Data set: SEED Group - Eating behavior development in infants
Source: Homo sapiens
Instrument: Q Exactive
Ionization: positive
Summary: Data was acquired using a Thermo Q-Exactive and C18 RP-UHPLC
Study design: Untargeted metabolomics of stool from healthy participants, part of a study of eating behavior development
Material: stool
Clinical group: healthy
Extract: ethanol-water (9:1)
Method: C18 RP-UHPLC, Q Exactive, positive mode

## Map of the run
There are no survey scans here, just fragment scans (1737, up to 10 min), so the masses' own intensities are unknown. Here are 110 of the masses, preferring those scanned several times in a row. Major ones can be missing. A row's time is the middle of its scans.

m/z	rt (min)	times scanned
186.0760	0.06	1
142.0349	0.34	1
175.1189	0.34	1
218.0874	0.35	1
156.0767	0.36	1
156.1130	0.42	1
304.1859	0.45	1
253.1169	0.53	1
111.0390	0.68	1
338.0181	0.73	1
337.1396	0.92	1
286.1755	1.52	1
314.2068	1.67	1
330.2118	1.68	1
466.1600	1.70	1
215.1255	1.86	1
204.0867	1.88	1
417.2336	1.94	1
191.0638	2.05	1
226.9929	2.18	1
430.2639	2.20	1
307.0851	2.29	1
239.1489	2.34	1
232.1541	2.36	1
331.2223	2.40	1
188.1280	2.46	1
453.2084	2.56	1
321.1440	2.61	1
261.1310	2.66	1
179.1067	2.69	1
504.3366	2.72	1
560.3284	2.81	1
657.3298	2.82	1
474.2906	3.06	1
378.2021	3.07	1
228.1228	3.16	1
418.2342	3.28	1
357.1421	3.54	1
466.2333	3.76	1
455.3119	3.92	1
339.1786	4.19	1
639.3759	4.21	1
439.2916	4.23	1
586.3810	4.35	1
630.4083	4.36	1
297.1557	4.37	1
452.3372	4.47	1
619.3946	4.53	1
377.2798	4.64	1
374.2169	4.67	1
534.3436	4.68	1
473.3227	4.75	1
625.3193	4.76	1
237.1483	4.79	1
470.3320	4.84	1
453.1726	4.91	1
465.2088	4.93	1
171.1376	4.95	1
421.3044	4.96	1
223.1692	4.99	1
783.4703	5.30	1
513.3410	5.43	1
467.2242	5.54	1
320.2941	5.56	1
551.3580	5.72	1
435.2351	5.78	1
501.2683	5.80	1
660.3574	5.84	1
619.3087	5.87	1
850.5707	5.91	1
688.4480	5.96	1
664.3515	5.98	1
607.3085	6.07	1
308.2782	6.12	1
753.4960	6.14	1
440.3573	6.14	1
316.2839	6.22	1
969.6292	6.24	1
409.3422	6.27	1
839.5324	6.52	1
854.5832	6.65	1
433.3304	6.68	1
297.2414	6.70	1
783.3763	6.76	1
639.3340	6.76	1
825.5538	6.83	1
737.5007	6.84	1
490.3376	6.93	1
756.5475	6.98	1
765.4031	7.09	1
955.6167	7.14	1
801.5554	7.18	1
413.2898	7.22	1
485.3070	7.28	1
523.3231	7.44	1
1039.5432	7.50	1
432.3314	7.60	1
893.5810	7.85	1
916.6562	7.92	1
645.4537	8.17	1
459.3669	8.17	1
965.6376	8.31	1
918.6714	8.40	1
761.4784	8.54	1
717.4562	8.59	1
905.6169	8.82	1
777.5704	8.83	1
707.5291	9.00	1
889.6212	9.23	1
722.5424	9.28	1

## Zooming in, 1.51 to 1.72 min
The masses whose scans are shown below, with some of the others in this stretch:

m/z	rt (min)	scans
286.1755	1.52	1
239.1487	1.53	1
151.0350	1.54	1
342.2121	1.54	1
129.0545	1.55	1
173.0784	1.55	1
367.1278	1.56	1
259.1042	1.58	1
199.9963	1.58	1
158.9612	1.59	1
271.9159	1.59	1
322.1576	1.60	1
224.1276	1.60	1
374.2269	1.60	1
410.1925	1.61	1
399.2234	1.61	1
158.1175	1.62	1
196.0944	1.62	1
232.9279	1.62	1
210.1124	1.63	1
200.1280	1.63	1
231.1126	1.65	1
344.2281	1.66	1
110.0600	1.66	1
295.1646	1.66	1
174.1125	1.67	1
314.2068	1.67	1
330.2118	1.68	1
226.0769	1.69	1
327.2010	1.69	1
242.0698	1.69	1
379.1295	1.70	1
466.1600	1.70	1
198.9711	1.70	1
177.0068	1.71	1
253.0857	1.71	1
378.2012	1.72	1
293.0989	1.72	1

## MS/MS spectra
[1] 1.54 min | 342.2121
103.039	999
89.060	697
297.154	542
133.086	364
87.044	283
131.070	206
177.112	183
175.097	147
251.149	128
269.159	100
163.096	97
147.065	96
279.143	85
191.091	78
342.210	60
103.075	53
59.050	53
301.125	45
Tentatively CCOC(=O)COCCOCCOCCOCCOCCO or a related isomer (C14H28O8, [M+NH4]+). (p = 0.51).
Possible structures for C14H28O8 [M+NH4]+ (probability):
CCOC(=O)COCCOCCOCCOCCOCCO (42%)
none of these (58%)
Assigned peaks:
59.050 = C3H7O+
87.044 = C4H7O2+
89.060 = C4H9O2+
103.039 = C4H7O3+
103.075 = C5H11O2+
131.070 = C6H11O3+
147.065 = C6H11O4+
163.096 = C7H15O4+ (loss of C7H17NO4)
175.097 = C8H15O4+
177.112 = C8H17O4+ (loss of C6H15NO4)
251.149 = C11H23O6+ (loss of C3H9NO2)
269.159 = C11H25O7+ (loss of C3H7NO)
279.143 = C12H23O7+
297.154 = C12H25O8+ (loss of C2H7N)
342.210 = C14H32NO8+ (precursor)

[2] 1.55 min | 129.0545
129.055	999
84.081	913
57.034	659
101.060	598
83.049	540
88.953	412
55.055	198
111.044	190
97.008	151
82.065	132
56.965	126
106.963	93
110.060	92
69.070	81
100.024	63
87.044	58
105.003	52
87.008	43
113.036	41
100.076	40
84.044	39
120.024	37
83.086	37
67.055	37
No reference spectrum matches. No formula scored well. Precursor loses H2O to 111.044, CO to 101.060, CH2O2 to 83.049, C2H2O3 to 55.055. Low-mass fragments fit 111.044 C6H7O2+, 101.060 C5H9O2+, 87.044 C4H7O2+, 83.049 C5H7O+, 69.070 C5H9+, 57.034 C3H5O+, 55.055 C4H7+.

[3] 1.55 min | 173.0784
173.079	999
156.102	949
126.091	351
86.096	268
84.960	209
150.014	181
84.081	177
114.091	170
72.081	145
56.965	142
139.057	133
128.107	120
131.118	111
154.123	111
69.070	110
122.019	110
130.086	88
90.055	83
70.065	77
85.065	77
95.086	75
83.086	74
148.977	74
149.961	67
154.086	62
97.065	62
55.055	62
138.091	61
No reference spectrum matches. No formula scored well. Low-mass fragments fit 70.065 C4H8N+.

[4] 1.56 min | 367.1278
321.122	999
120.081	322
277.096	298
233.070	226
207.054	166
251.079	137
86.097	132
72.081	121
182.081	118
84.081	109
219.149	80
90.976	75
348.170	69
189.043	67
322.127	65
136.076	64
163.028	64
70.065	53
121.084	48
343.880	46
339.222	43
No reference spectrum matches. No formula scored well. Precursor loses CH2O2 to 321.122. Low-mass fragments fit 136.076 C8H10NO+, 120.081 C8H10N+, 86.097 C5H12N+, 84.081 C5H10N+, 72.081 C4H10N+, 70.065 C4H8N+. Possible markers: 120.081 (phenylalanine immonium).

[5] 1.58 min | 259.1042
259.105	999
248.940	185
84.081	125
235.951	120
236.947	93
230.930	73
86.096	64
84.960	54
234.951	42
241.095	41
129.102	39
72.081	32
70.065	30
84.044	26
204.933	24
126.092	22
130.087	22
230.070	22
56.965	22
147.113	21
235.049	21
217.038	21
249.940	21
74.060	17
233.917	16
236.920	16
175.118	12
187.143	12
Best ion formula, uncertain: C12H16N2NaO3+. This ion alone may not settle the call.

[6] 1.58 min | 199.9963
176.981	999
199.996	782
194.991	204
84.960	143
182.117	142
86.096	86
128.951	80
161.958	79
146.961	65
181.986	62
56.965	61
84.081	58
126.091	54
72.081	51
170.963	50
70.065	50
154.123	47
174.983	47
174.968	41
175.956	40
Likely inorganic or metal-containing ion. (p = 0.80)

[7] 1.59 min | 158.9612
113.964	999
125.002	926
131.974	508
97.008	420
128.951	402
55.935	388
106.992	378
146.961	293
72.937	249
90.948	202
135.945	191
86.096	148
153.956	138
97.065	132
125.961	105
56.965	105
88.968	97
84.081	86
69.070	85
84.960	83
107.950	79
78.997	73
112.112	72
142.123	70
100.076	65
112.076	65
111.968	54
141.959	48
Likely inorganic or metal-containing ion. (p = 0.80)

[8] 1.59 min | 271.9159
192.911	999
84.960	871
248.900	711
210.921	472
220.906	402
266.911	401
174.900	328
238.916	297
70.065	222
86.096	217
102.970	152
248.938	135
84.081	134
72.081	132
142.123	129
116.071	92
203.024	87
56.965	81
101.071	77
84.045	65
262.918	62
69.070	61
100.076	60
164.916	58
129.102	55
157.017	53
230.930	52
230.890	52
Likely inorganic or metal-containing ion. (p = 0.80)

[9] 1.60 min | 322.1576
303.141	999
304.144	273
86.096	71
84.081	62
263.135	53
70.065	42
Best ion formula, uncertain: C19H20N3O2+.

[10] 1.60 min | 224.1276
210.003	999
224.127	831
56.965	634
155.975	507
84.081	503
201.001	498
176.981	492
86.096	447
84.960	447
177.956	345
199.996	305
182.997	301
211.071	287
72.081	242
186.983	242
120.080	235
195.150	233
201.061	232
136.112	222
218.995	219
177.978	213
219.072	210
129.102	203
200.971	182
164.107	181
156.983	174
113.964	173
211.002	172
Best ion formula, uncertain: C12H18NO3+. Much of the strong signal is not assigned to this ion.

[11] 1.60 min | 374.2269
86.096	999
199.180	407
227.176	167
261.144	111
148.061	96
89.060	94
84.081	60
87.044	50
Tentatively Ile-Ile-Glu, CCC(C)C(N)C(=O)NC(C(=O)NC(CCC(=O)O)C(=O)O)C(C)CC or a related isomer (C17H31N3O6, [M+H]+). (p = 0.51).
Possible structures for C17H31N3O6 [M+H]+ (probability):
Ile-Ile-Glu, CCC(C)C(N)C(=O)NC(C(=O)NC(CCC(=O)O)C(=O)O)C(C)CC (16%)
Leu-Leu-Glu, CC(C)CC(N)C(=O)NC(CC(C)C)C(=O)NC(CCC(=O)O)C(=O)O (10%)
Ile-Leu-Glu, CCC(C)C(N)C(=O)NC(CC(C)C)C(=O)NC(CCC(=O)O)C(=O)O (7%)
Leu-Ile-Glu, CCC(C)C(NC(=O)C(N)CC(C)C)C(=O)NC(CCC(=O)O)C(=O)O (5%)
none of these (62%)
Assigned peaks:
84.081 = C5H10N+
86.096 = C5H12N+
87.044 = C4H7O2+
89.060 = C4H9O2+
148.061 = C5H10NO4+
199.180 = C11H23N2O+ (loss of C6H9NO5)
227.176 = C12H23N2O2+ (loss of C5H9NO4)
261.144 = C11H21N2O5+ (loss of C6H11NO)

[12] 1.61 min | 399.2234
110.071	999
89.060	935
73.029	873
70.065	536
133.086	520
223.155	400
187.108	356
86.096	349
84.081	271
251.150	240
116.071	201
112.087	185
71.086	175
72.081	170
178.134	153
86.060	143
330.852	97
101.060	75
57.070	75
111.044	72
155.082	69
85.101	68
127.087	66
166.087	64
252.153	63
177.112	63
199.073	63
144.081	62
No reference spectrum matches. Formula candidates: C18H31N4O6+ 0.26. Low-mass fragments fit 166.087 C9H12NO2+, 144.081 C10H10N+, 127.087 C6H11N2O+, 116.071 C5H10NO2+, 112.087 C5H10N3+, 111.044 C6H7O2+, 110.071 C5H8N3+, 101.060 C5H9O2+, 89.060 C4H9O2+, 86.096 C5H12N+, 86.060 C4H8NO+, 85.101 C6H13+, 84.081 C5H10N+, 73.029 C3H5O2+, 72.081 C4H10N+, 71.086 C5H11+, 70.065 C4H8N+, 57.070 C4H9+. Possible markers: 110.071 (histidine immonium), 89.060 (polyethylene glycol unit), 86.096 (leucine or isoleucine immonium).

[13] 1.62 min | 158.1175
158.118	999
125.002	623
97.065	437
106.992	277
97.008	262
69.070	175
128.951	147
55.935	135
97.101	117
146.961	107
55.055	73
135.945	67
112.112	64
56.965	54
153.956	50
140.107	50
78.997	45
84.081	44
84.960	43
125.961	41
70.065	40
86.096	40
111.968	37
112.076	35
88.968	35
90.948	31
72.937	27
Ion formula C8H16NO2+; adduct and structure open. This scan alone may not settle the call.

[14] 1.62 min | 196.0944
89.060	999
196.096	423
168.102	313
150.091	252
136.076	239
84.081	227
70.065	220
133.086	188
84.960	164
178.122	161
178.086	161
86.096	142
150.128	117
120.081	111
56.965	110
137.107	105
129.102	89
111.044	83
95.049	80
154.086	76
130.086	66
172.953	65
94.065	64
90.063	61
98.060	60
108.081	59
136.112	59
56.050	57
Ion C8H15NNaO3+, likely [M+Na]+ of C8H15NO3; structure open. This ion alone may not settle the call. (p = 0.85).
Assigned peaks:
56.050 = C3H6N+ (loss of C5H9NaO3)
70.065 = C4H8N+ (loss of C4H7NaO3)
84.081 = C5H10N+ (loss of C3H5NaO3)
86.096 = C5H12N+ (loss of C3H3NaO3)
89.060 = C4H9O2+ (loss of C4H6NNaO)
94.065 = C6H8N+
95.049 = C6H7O+
98.060 = C5H8NO+ (loss of C3H7NaO2)
108.081 = C7H10N+
111.044 = C6H7O2+
120.081 = C8H10N+
130.086 = C6H12NO2+ (loss of C2H3NaO)
136.076 = C8H10NO+
154.086 = C8H12NO2+
196.096 = C8H15NNaO3+ (precursor)

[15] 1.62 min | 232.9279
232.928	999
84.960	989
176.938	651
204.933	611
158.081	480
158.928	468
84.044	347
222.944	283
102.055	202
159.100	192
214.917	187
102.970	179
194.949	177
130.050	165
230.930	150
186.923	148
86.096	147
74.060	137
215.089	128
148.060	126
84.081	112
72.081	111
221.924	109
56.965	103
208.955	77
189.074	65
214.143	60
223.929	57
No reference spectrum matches. No formula scored well. Precursor loses H2O to 214.917, CO to 204.933, CH2O2 to 186.923, C2H2O3 to 158.928.

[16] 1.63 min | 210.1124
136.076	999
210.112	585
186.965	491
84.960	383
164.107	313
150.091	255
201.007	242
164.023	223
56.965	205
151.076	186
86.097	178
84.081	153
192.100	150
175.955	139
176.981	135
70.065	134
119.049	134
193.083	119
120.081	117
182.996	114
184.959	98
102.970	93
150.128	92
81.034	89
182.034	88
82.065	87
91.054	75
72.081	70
[M+H]+ of C11H15NO3; best candidate, uncertain: Tyrosine ethyl ester, CCOC(=O)C(N)Cc1ccc(O)cc1. (p = 0.57).
Possible structures for C11H15NO3 [M+H]+ (probability):
Tyrosine ethyl ester, CCOC(=O)C(N)Cc1ccc(O)cc1 (57%)
none of these (43%)
Assigned peaks:
70.065 = C4H8N+ (loss of C7H8O3)
72.081 = C4H10N+ (loss of C7H6O3)
81.034 = C5H5O+ (loss of C6H11NO2)
82.065 = C5H8N+ (loss of C6H8O3)
84.081 = C5H10N+ (loss of C6H6O3)
86.097 = C5H12N+ (loss of C6H4O3)
91.054 = C7H7+ (loss of C4H9NO3)
119.049 = C8H7O+ (loss of C3H9NO2)
120.081 = C8H10N+ (loss of C3H6O3)
136.076 = C8H10NO+ (loss of C3H6O2)
150.091 = C9H12NO+ (loss of C2H4O2)
151.076 = C9H11O2+ (loss of C2H5NO)
164.107 = C10H14NO+ (loss of CH2O2)
210.112 = C11H16NO3+ (precursor)

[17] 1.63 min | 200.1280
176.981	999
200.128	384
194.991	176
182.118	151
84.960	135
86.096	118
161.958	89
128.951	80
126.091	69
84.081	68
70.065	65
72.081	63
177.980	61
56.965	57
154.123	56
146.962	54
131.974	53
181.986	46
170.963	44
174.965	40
Ion formula C10H18NO3+; adduct and structure open. This scan alone may not settle the call.

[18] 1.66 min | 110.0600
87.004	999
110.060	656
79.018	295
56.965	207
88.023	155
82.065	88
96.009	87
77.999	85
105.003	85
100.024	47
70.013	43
Ion formula C6H8NO+; adduct and structure open. May be an in-source fragment. Much of the strong signal is not assigned to this ion.

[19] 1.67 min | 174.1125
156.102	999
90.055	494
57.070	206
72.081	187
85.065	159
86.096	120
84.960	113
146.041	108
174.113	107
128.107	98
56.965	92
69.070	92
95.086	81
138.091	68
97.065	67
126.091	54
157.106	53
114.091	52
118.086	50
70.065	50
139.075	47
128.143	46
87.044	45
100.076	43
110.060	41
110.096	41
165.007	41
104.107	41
Comes out with scan 14, and together they fit one molecule, C8H15NO3, as [M+Na]+ there and [M+H]+ here. The ion is then C8H16NO3+.
Possible structures for C8H15NO3 [M+H]+ (probability):
2-(propanoylamino)pentanoic acid, CCCC(NC(=O)CC)C(=O)O (19%)
3-methyl-2-(propanoylamino)butanoic acid, CCC(=O)NC(C(=O)O)C(C)C (4%)
none of these (77%)
Assigned peaks:
57.070 = C4H9+ (loss of C4H7NO3)
69.070 = C5H9+ (loss of C3H7NO3)
70.065 = C4H8N+ (loss of C4H8O3)
72.081 = C4H10N+ (loss of C4H6O3)
85.065 = C5H9O+ (loss of C3H7NO2)
86.096 = C5H12N+ (loss of C3H4O3)
87.044 = C4H7O2+ (loss of C4H9NO)
90.055 = C3H8NO2+ (loss of C5H8O)
95.086 = C7H11+ (loss of CH5NO3)
97.065 = C6H9O+ (loss of C2H7NO2)
100.076 = C5H10NO+ (loss of C3H6O2)
104.107 = C5H14NO+ (loss of C3H2O2)
110.060 = C6H8NO+
110.096 = C7H12N+ (loss of CH2O2 + H2O)
114.091 = C6H12NO+ (loss of C2H4O2)
118.086 = C5H12NO2+ (loss of C3H4O)
126.091 = C7H12NO+ (loss of CH4O2)
128.107 = C7H14NO+ (loss of CH2O2)
138.091 = C8H12NO+ (loss of 2 H2O)
139.075 = C8H11O2+ (loss of H2O + NH3)
156.102 = C8H14NO2+ (loss of H2O)
174.113 = C8H16NO3+ (precursor)

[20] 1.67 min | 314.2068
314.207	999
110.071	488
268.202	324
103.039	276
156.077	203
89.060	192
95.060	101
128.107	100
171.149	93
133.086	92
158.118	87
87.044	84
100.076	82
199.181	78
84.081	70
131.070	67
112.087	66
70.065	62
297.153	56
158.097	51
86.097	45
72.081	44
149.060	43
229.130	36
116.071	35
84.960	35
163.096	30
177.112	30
Best ion formula, uncertain: C15H28N3O4+. (p = 0.50).
Assigned peaks:
70.065 = C4H8N+
72.081 = C4H10N+
84.081 = C5H10N+
86.097 = C5H12N+
87.044 = C4H7O2+
95.060 = C5H7N2+
100.076 = C5H10NO+
103.039 = C4H7O3+
110.071 = C5H8N3+
112.087 = C5H10N3+
116.071 = C5H10NO2+ (loss of C10H18N2O2)
128.107 = C7H14NO+ (loss of C8H14N2O3)
131.070 = C6H11O3+ (loss of C9H17N3O)
149.060 = C9H9O2+
156.077 = C6H10N3O2+ (loss of C9H18O2)
158.097 = C11H12N+
158.118 = C8H16NO2+ (loss of C7H12N2O2)
163.096 = C7H15O4+ (loss of C8H13N3)
171.149 = C9H19N2O+ (loss of C6H9NO3)
199.181 = C11H23N2O+ (loss of C4H5NO3)
268.202 = C14H26N3O2+ (loss of CH2O2)
314.207 = C15H28N3O4+ (precursor)

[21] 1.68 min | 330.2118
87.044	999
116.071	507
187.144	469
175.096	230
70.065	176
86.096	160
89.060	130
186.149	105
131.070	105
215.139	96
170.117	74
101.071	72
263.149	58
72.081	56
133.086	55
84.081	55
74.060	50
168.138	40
Best ion formula, uncertain: C13H32NO8+. This scan alone may not settle the call. (p = 0.79).
Assigned peaks:
87.044 = C4H7O2+
89.060 = C4H9O2+
131.070 = C6H11O3+
168.138 = C10H18NO+
170.117 = C9H16NO2+
175.096 = C8H15O4+
186.149 = C10H20NO2+
263.149 = C12H23O6+

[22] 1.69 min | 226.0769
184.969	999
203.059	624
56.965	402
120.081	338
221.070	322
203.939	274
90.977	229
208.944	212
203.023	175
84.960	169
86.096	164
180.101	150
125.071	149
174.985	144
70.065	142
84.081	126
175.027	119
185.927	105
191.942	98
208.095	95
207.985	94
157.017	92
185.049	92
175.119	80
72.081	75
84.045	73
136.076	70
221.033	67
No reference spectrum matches. No formula scored well. Low-mass fragments fit 125.071 C6H9N2O+.

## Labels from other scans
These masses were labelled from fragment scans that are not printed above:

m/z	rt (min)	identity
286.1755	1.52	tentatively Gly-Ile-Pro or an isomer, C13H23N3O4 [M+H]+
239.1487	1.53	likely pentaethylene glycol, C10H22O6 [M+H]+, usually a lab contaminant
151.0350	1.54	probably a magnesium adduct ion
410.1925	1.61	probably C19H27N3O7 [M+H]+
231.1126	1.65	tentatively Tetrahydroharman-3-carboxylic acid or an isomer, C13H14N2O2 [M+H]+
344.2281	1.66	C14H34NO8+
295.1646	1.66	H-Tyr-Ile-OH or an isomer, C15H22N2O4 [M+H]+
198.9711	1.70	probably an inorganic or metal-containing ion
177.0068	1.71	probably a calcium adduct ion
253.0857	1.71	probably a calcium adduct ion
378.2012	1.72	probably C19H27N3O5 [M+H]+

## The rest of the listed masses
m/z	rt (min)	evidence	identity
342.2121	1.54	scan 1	tentatively CCOC(=O)COCCOCCOCCOCCOCCO or an isomer, C14H28O8 [M+NH4]+, usually a lab contaminant
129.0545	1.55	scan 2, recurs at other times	unknown (perhaps background, or a peak's tail)
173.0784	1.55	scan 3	unknown
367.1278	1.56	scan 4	unknown
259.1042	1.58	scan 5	tentatively C12H16N2NaO3+
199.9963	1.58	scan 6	probably an inorganic or metal-containing ion
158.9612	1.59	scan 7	probably an inorganic or metal-containing ion
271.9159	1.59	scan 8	probably an inorganic or metal-containing ion
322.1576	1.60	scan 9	tentatively C19H20N3O2+
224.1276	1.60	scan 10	tentatively C12H18NO3+ (the spectrum may be mixed)
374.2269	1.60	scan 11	tentatively Ile-Ile-Glu or an isomer, C17H31N3O6 [M+H]+
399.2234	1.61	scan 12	unknown
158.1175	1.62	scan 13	probably C8H16NO2+
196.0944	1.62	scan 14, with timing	probably [M+Na]+ of the molecule that gives 174.1125 (C8H15NO3)
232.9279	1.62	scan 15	unknown
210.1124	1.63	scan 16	tentatively Tyrosine ethyl ester, C11H15NO3 [M+H]+
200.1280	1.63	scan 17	probably C10H18NO3+
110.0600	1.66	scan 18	probably C6H8NO+ (the spectrum may be mixed)
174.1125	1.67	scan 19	probably C8H15NO3 [M+H]+
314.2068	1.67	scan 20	tentatively C15H28N3O4+
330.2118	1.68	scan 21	tentatively C13H32NO8+
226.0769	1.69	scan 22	unknown
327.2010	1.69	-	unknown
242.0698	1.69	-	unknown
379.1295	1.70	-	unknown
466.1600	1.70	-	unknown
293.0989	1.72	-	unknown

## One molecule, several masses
- At 1.67 min, 2 masses probably come from one molecule, C8H15NO3: 174.1125 [M+H]+ and 196.0944 [M+Na]+.